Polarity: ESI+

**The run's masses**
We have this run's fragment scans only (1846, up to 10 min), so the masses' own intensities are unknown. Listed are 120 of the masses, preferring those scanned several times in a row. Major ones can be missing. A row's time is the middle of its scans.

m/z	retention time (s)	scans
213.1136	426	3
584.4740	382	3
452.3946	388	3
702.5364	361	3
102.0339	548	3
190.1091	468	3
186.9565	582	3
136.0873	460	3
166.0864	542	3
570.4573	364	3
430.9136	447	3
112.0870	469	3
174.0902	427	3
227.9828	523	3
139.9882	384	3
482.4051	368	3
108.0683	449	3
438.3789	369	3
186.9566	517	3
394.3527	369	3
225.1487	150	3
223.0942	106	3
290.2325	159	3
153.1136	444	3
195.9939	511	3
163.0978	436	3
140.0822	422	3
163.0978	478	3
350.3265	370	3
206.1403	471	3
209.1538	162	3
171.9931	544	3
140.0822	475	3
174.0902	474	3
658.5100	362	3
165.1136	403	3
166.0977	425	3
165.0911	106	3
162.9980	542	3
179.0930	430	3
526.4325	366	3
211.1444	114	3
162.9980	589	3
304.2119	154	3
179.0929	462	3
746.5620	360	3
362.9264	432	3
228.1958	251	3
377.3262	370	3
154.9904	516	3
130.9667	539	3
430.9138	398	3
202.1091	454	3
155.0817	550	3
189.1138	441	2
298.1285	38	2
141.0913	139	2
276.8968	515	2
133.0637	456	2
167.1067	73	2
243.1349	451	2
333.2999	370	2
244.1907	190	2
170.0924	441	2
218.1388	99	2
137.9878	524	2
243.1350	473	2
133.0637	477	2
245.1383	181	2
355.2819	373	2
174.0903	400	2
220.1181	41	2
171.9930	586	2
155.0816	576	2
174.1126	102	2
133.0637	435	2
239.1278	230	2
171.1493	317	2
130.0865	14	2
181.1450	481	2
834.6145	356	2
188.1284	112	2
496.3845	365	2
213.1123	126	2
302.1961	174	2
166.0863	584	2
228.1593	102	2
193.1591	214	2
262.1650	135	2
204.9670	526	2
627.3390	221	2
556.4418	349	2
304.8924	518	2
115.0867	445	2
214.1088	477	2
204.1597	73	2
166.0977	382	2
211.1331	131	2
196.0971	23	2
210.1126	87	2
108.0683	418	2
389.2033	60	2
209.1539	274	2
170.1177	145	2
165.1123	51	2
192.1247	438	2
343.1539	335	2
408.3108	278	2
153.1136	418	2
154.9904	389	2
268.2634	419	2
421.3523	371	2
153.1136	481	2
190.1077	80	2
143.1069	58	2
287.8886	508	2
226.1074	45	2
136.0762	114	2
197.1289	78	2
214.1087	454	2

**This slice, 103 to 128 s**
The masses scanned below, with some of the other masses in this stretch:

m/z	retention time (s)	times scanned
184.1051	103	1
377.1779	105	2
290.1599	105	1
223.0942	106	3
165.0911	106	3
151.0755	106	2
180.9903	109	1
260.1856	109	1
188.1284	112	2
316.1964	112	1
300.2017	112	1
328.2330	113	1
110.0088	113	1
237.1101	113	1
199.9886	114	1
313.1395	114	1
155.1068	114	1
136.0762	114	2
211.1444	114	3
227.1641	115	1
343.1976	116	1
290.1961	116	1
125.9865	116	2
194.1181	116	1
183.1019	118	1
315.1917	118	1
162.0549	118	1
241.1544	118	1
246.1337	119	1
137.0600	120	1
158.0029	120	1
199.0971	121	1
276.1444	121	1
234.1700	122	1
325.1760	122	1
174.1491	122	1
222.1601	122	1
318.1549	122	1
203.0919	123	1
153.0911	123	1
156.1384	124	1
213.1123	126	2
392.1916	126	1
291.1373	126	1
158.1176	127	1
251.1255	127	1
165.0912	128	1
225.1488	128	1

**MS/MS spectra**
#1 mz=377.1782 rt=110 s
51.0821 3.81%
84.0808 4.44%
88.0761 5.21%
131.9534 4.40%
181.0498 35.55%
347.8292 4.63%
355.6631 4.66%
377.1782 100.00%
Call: Small ions: 88.0761 C4H10NO+, 84.0808 C5H10N+. Formula: undetermined. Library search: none.

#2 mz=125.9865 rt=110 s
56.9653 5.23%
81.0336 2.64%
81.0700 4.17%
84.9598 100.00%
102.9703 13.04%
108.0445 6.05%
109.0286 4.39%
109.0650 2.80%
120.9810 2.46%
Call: Likely calcium adduct ion: CaC3H4NO2+.

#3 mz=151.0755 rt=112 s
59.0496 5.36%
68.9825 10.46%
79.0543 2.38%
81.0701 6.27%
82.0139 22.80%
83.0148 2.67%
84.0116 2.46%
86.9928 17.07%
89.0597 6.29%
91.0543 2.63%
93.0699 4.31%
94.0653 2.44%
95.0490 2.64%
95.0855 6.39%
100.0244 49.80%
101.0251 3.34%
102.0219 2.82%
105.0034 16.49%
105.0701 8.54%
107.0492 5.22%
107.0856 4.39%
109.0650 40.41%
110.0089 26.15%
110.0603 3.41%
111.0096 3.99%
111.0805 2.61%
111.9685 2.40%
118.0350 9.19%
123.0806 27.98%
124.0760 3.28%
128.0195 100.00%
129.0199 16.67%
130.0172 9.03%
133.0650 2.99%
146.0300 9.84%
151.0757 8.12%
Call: Composition C9H11O2+; not identified further. Much of the strong signal is not assigned to this ion.

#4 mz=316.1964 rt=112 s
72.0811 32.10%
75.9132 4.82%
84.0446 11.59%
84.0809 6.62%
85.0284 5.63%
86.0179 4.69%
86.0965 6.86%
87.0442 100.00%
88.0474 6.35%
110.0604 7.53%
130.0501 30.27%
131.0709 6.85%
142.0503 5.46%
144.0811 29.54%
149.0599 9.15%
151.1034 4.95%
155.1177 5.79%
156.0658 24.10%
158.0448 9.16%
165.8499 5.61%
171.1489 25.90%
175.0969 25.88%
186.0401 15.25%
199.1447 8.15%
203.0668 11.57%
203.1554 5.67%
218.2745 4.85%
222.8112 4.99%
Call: Small ions: 171.1489 C9H19N2O+, 155.1177 C8H15N2O+, 142.0503 C6H8NO3+, 131.0709 C6H11O3+, 110.0604 C6H8NO+, 87.0442 C4H7O2+, 86.0965 C5H12N+, 85.0284 C4H5O2+, 84.0809 C5H10N+, 84.0446 C4H6NO+, 72.0811 C4H10N+. Formula: undetermined. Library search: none.

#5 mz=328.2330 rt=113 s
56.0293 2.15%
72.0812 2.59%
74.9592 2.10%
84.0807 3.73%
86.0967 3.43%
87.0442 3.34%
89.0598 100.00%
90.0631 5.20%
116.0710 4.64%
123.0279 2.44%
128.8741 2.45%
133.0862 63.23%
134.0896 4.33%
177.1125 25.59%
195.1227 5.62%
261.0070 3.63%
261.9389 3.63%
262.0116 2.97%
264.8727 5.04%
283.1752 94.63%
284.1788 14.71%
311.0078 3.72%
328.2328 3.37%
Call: [M+NH4]+ of C14H30O7; best candidate, uncertain: CCOCCOCCOCCOCCOCCOCCO. Class: Organooxygen compounds.
Chance of each structure for C14H30O7 [M+NH4]+: CCOCCOCCOCCOCCOCCOCCO (61%); none of these (39%)
Fragment ions: 89.0598 C4H9O2+; 133.0862 C6H13O3+; 177.1125 C8H17O4+; 195.1227 C8H19O5+; 283.1752 C12H27O7+ loss of C2H7N; 328.2328 C14H34NO7+ (precursor)

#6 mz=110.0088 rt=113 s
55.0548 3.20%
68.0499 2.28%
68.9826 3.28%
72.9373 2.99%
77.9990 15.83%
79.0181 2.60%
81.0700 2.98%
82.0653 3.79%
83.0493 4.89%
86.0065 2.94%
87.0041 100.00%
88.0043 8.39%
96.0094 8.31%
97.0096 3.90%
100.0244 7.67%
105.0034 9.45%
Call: Likely magnesium adduct ion: MgC3H4NO2+.

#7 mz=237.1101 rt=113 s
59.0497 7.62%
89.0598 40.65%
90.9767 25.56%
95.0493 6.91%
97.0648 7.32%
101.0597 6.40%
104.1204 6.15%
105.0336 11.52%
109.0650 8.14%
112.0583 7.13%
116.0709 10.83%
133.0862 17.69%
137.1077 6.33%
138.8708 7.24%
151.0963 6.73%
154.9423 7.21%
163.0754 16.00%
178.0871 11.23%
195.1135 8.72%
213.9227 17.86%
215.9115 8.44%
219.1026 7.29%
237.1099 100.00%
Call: Ion C11H18NaO4+, likely [M+Na]+ of C11H18O4; structure open. This ion alone may not settle the call.
Fragment ions: 59.0497 C3H7O+; 89.0598 C4H9O2+; 95.0493 C6H7O+; 97.0648 C6H9O+; 101.0597 C5H9O2+; 105.0336 C7H5O+; 109.0650 C7H9O+; 133.0862 C6H13O3+; 151.0963 C6H15O4+ loss of C5H3Na; 163.0754 C10H11O2+; 237.1099 C11H18NaO4+ (precursor)

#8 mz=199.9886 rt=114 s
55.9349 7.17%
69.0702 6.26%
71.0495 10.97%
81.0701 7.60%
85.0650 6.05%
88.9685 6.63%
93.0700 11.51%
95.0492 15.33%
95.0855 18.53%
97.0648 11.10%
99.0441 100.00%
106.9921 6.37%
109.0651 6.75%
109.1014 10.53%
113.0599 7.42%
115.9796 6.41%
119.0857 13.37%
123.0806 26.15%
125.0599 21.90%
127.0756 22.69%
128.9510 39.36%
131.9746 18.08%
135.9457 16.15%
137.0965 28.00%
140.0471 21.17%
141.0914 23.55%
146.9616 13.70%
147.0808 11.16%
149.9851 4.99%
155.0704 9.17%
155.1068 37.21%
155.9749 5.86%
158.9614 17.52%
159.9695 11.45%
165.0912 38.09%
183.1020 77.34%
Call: Likely iron adduct ion: FeC5H8N2O3+. This scan alone may not settle the call.

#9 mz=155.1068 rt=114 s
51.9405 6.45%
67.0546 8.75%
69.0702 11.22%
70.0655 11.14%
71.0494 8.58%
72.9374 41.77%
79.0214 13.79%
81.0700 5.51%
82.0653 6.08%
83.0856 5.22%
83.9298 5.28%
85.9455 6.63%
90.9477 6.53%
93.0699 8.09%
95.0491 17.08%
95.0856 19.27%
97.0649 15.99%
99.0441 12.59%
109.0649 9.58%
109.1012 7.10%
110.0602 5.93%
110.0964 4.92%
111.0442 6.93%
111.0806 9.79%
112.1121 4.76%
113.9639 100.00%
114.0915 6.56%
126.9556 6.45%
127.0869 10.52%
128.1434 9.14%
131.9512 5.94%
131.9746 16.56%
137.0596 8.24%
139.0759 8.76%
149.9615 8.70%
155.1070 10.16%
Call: Neutral losses: C4H8 to 99.0441, C2H4O2 to 95.0856. Small ions: 139.0759 C8H11O2+, 127.0869 C6H11N2O+, 114.0915 C6H12NO+, 111.0806 C7H11O+, 111.0442 C6H7O2+, 110.0602 C6H8NO+, 109.1012 C8H13+, 109.0649 C7H9O+, 99.0441 C5H7O2+, 97.0649 C6H9O+, 95.0856 C7H11+, 95.0491 C6H7O+, 93.0699 C7H9+, 83.0856 C6H11+, 82.0653 C5H8N+, 81.0700 C6H9+, 71.0494 C4H7O+, 69.0702 C5H9+, 67.0546 C5H7+. Formula: undetermined. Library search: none.

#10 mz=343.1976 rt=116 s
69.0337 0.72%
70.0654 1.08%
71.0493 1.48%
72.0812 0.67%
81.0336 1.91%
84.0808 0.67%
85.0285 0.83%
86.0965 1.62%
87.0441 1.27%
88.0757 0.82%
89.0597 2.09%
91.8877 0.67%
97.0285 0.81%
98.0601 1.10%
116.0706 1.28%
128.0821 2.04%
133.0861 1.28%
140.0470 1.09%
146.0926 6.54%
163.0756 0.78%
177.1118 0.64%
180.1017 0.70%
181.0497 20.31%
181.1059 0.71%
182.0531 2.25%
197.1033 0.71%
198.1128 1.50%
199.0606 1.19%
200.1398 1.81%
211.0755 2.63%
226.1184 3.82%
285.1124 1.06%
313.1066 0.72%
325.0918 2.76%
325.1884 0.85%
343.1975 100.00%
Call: Ion C15H27N4O5+, likely [M+H]+ of C15H26N4O5; structure open. Class: Carboxylic acids and derivatives. This scan alone may not settle the call.
Chance of each structure for C15H26N4O5 [M+H]+: Asn-Ile-Pro, CCC(C)C(NC(=O)C(N)CC(N)=O)C(=O)N1CCCC1C(=O)O (22%); Asn-Leu-Pro, CC(C)CC(NC(=O)C(N)CC(N)=O)C(=O)N1CCCC1C(=O)O (7%); none of these (71%)
Fragment ions: 70.0654 C4H8N+; 71.0493 C4H7O+; 81.0336 C5H5O+; 85.0285 C4H5O2+; 86.0965 C5H12N+; 87.0441 C4H7O2+; 88.0757 C4H10NO+; 89.0597 C4H9O2+; 98.0601 C5H8NO+; 116.0706 C5H10NO2+; 128.0821 C5H10N3O+; 133.0861 C6H13O3+; 146.0926 C5H12N3O2+; 181.0497 C9H9O4+; 198.1128 C10H16NO3+; 199.0606 C9H11O5+; 200.1398 C9H18N3O2+; 226.1184 C10H16N3O3+; 325.1884 C15H25N4O4+ loss of H2O; 343.1975 C15H27N4O5+ (precursor)

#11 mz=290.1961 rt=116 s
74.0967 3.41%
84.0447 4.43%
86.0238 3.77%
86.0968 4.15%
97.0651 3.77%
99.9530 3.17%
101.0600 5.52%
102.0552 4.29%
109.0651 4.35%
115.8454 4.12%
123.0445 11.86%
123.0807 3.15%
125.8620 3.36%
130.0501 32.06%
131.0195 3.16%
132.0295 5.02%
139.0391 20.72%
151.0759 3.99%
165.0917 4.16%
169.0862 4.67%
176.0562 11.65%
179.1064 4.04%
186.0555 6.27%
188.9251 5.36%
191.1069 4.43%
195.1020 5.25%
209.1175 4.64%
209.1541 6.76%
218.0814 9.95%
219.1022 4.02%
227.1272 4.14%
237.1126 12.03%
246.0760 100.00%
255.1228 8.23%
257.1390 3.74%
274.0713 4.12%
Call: Tentative composition C14H28NO5+. This scan alone may not settle the call. Much of the strong signal is not assigned to this ion.

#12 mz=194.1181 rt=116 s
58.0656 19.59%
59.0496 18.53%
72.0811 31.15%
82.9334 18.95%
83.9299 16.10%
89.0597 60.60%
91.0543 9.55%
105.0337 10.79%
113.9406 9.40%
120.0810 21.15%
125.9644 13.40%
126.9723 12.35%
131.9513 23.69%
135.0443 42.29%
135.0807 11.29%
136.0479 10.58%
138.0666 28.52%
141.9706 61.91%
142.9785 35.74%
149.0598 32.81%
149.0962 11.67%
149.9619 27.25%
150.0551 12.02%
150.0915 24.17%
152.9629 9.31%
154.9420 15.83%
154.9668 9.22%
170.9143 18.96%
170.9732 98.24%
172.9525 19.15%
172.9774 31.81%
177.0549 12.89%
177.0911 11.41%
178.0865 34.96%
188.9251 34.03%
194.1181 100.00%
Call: Composition C11H16NO2+; not identified further. This scan alone may not settle the call.

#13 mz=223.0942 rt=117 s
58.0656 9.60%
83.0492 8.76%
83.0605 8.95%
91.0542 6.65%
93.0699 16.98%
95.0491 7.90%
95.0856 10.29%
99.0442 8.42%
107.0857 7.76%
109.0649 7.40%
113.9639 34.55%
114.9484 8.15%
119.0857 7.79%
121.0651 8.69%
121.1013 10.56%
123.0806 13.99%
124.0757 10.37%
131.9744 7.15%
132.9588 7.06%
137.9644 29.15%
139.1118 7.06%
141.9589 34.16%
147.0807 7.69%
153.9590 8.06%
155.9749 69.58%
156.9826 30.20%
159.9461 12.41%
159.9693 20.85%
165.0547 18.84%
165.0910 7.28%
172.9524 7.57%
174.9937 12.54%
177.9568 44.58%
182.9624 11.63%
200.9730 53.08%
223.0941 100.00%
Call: Composition C10H16NaO4+; not identified further. This ion alone may not settle the call. Much of the strong signal is not assigned to this ion.

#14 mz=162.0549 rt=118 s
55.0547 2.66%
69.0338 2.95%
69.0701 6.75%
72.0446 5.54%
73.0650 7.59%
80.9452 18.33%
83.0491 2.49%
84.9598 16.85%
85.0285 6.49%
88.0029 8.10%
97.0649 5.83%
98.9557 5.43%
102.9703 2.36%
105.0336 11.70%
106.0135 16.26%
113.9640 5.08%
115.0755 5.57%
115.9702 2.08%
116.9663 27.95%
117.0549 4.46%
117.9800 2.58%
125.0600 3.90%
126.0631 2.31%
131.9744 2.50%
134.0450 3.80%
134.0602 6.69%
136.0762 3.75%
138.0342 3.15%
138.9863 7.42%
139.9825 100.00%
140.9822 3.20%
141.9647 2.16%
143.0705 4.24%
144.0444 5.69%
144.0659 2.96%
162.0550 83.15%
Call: Tentative composition C9H8NO2+. Possibly formed in the source. Much of the strong signal is not assigned to this ion.

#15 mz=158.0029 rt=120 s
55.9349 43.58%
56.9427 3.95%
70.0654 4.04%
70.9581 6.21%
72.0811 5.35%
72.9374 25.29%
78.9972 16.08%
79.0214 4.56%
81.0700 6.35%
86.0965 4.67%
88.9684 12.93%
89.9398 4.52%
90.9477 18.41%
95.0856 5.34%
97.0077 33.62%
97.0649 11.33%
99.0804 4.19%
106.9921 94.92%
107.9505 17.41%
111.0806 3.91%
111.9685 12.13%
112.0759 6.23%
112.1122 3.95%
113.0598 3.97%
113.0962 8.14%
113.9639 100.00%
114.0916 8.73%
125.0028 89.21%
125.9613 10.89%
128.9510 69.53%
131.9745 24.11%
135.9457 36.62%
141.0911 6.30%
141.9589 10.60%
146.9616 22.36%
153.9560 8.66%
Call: Likely iron adduct ion: FeC5H10O2+.

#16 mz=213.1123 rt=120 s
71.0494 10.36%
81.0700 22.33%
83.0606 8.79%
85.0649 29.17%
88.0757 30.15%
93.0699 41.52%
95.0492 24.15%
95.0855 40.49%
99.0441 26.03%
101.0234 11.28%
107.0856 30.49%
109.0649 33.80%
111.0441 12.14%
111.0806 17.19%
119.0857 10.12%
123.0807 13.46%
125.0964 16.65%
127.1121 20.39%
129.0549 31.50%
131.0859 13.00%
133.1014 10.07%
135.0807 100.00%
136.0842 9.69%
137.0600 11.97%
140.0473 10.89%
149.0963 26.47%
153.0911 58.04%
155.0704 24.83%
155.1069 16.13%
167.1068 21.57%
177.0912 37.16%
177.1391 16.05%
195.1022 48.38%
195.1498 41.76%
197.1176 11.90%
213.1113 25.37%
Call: Ion C11H17O4+, likely [M+H]+ of C11H16O4; structure open.
Fragment ions: 71.0494 C4H7O+; 81.0700 C6H9+; 85.0649 C5H9O+; 93.0699 C7H9+; 95.0492 C6H7O+; 95.0855 C7H11+; 99.0441 C5H7O2+; 101.0234 C4H5O3+; 107.0856 C8H11+; 109.0649 C7H9O+; 111.0441 C6H7O2+; 111.0806 C7H11O+; 119.0857 C9H11+ loss of C2H6O4; 123.0807 C8H11O+ loss of C3H6O3; 125.0964 C8H13O+ loss of C3H4O3; 127.1121 C8H15O+ loss of C3H2O3; 129.0549 C6H9O3+ loss of C5H8O; 131.0859 C10H11+; 133.1014 C10H13+ loss of CH4O4; 135.0807 C9H11O+ loss of C2H6O3; 137.0600 C8H9O2+ loss of C3H8O2; 140.0473 C7H8O3+•; 149.0963 C10H13O+ loss of CH2O2 + H2O; 153.0911 C9H13O2+ loss of C2H4O2; 155.0704 C8H11O3+ loss of C3H6O; 155.1069 C9H15O2+ loss of C2H2O2; 167.1068 C10H15O2+ loss of CH2O2; 177.0912 C11H13O2+ loss of 2 H2O; 195.1022 C11H15O3+ loss of H2O; 213.1113 C11H17O4+ (precursor)

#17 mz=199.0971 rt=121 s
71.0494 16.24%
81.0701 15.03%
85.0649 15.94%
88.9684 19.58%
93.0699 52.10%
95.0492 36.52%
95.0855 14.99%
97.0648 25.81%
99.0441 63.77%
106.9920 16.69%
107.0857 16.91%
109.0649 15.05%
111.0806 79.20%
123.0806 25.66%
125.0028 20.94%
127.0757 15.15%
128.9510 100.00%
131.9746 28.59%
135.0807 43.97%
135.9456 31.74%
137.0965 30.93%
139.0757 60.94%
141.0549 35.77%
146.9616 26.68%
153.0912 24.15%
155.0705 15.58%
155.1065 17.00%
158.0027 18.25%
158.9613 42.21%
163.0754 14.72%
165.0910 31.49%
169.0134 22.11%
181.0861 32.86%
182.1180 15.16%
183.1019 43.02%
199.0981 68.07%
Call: Ion C10H15O4+, likely [M+H]+ of C10H14O4; structure open.
Fragment ions: 71.0494 C4H7O+; 81.0701 C6H9+; 85.0649 C5H9O+; 93.0699 C7H9+; 95.0492 C6H7O+; 95.0855 C7H11+; 97.0648 C6H9O+; 99.0441 C5H7O2+; 107.0857 C8H11+ loss of C2H4O4; 109.0649 C7H9O+ loss of C3H6O3; 111.0806 C7H11O+ loss of C3H4O3; 123.0806 C8H11O+ loss of C2H4O3; 127.0757 C7H11O2+ loss of C3H4O2; 135.0807 C9H11O+ loss of CH2O2 + H2O; 137.0965 C9H13O+ loss of CH2O3; 139.0757 C8H11O2+ loss of C2H4O2; 141.0549 C7H9O3+ loss of C3H6O; 153.0912 C9H13O2+ loss of CH2O2; 155.0705 C8H11O3+ loss of C2H4O; 155.1065 C9H15O2+ loss of CO2; 163.0754 C10H11O2+ loss of 2 H2O; 181.0861 C10H13O3+ loss of H2O; 199.0981 C10H15O4+ (precursor)

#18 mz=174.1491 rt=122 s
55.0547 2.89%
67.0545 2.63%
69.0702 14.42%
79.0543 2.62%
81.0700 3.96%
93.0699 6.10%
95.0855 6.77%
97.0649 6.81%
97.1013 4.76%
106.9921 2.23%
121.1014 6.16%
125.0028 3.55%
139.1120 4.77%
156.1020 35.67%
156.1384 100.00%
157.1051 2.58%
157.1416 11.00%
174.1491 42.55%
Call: [M+H]+ of C9H19NO2; best candidate, uncertain: 9-aminononanoic acid, NCCCCCCCCC(=O)O.
Chance of each structure for C9H19NO2 [M+H]+: 9-aminononanoic acid, NCCCCCCCCC(=O)O (67%); none of these (33%)
Fragment ions: 69.0702 C5H9+; 93.0699 C7H9+; 95.0855 C7H11+; 97.0649 C6H9O+; 97.1013 C7H13+ loss of C2H7NO2; 121.1014 C9H13+ loss of 2 H2O + NH3; 139.1120 C9H15O+ loss of H2O + NH3; 156.1384 C9H18NO+ loss of H2O; 174.1491 C9H20NO2+ (precursor)

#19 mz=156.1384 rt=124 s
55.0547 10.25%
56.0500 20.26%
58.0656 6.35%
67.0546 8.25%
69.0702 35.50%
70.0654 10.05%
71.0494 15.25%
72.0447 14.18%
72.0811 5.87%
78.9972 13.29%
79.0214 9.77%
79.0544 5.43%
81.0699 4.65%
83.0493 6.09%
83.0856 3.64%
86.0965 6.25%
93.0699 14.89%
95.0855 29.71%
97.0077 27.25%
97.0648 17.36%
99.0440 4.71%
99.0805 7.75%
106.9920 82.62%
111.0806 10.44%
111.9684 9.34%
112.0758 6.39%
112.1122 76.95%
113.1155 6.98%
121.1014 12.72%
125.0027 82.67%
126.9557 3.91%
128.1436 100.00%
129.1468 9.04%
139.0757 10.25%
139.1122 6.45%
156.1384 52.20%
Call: Appears at about the same time as scan 18, and together they fit one molecule, C9H19NO2, as [M+H]+ there and [M+H-H2O]+ here. That would make the ion C9H18NO+.
Fragment ions: 55.0547 C4H7+; 56.0500 C3H6N+; 58.0656 C3H8N+ loss of C6H10O; 67.0546 C5H7+ loss of C4H11NO; 69.0702 C5H9+ loss of C4H9NO; 70.0654 C4H8N+ loss of C5H10O; 71.0494 C4H7O+ loss of C5H11N; 72.0447 C3H6NO+ loss of C6H12; 72.0811 C4H10N+ loss of C5H8O; 79.0544 C6H7+; 81.0699 C6H9+ loss of C3H9NO; 83.0493 C5H7O+ loss of C4H11N; 86.0965 C5H12N+ loss of C4H6O; 93.0699 C7H9+; 95.0855 C7H11+ loss of C2H7NO; 97.0648 C6H9O+ loss of C3H9N; 99.0805 C6H11O+ loss of C3H7N; 111.0806 C7H11O+ loss of C2H7N; 112.0758 C6H10NO+ loss of C3H8; 112.1122 C7H14N+ loss of C2H4O; 121.1014 C9H13+ loss of H2O + NH3; 128.1436 C8H18N+ loss of CO; 139.1122 C9H15O+ loss of NH3; 156.1384 C9H18NO+ (precursor)

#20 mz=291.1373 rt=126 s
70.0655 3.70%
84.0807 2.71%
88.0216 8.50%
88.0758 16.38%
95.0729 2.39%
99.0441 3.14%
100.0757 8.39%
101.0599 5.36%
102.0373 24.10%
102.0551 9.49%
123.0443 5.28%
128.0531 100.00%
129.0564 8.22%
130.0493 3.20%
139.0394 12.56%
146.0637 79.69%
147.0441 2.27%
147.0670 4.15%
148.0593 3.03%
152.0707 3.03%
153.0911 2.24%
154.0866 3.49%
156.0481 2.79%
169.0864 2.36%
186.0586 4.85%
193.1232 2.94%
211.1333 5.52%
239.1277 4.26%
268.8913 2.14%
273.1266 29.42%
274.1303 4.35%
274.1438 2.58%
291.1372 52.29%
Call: Ion C12H23N2O4S+; neutral C12H22N2O4S, RDBE 3; structure open.
Fragment ions: 88.0216 C3H6NS+; 88.0758 C4H10NO+; 100.0757 C5H10NO+; 101.0599 C5H9O2+; 102.0373 C4H8NS+; 102.0551 C4H8NO2+; 123.0443 C7H7O2+; 128.0531 C6H10NS+; 139.0394 C7H7O3+; 146.0637 C6H12NOS+; 186.0586 C8H12NO2S+; 211.1333 C12H19O3+ loss of H4N2OS; 273.1266 C12H21N2O3S+ loss of H2O; 291.1372 C12H23N2O4S+ (precursor)

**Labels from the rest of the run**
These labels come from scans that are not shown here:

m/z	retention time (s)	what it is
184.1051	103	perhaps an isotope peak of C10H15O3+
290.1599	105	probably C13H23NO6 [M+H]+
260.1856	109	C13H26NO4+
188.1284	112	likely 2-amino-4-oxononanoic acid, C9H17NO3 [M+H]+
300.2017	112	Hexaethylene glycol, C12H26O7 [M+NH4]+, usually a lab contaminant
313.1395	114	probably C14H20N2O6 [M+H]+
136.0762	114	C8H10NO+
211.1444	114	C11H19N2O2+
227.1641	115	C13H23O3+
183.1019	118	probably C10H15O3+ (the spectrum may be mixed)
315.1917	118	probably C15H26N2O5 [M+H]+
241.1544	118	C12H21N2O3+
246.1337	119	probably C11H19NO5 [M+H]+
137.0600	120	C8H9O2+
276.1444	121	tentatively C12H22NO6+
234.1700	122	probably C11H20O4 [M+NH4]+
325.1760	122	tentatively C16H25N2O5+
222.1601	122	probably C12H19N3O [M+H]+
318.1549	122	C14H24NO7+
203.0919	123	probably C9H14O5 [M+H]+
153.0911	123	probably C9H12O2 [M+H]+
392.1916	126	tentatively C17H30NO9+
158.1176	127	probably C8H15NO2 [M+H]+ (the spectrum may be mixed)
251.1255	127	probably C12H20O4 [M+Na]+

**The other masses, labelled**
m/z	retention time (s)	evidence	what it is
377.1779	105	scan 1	not assigned
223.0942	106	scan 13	probably C10H16NaO4+ (the spectrum may be mixed)
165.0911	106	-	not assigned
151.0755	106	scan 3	probably C9H11O2+ (the spectrum may be mixed)
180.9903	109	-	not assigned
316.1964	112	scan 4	not assigned
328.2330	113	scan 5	tentatively CCOCCOCCOCCOCCOCCOCCO, C14H30O7 [M+NH4]+, usually a lab contaminant
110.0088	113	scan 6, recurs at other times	probably a magnesium adduct ion (perhaps background, or a peak's tail)
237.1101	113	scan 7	probably C11H18O4 [M+Na]+
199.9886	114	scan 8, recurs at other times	probably an iron adduct ion (perhaps background, or a peak's tail)
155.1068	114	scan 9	not assigned
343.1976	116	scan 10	probably C15H26N4O5 [M+H]+
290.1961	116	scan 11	tentatively C14H28NO5+ (the spectrum may be mixed)
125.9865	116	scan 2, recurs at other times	probably a calcium adduct ion (perhaps background, or a peak's tail)
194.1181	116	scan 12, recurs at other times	probably C11H16NO2+ (perhaps background, or a peak's tail)
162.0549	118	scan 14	tentatively C9H8NO2+ (the spectrum may be mixed)
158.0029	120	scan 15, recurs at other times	probably an iron adduct ion (perhaps background, or a peak's tail)
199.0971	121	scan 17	probably C10H14O4 [M+H]+
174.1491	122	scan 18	tentatively 9-aminononanoic acid, C9H19NO2 [M+H]+
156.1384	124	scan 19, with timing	probably [M+H-H2O]+ of the molecule that gives 174.1491 (tentatively 9-aminononanoic acid)
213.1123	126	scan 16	probably C11H16O4 [M+H]+
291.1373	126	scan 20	C12H23N2O4S+
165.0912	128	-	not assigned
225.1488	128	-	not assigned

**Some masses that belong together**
- At 122 s, 2 masses probably come from one molecule, tentatively 9-aminononanoic acid (C9H19NO2): 174.1491 [M+H]+ and 156.1384 [M+H-H2O]+.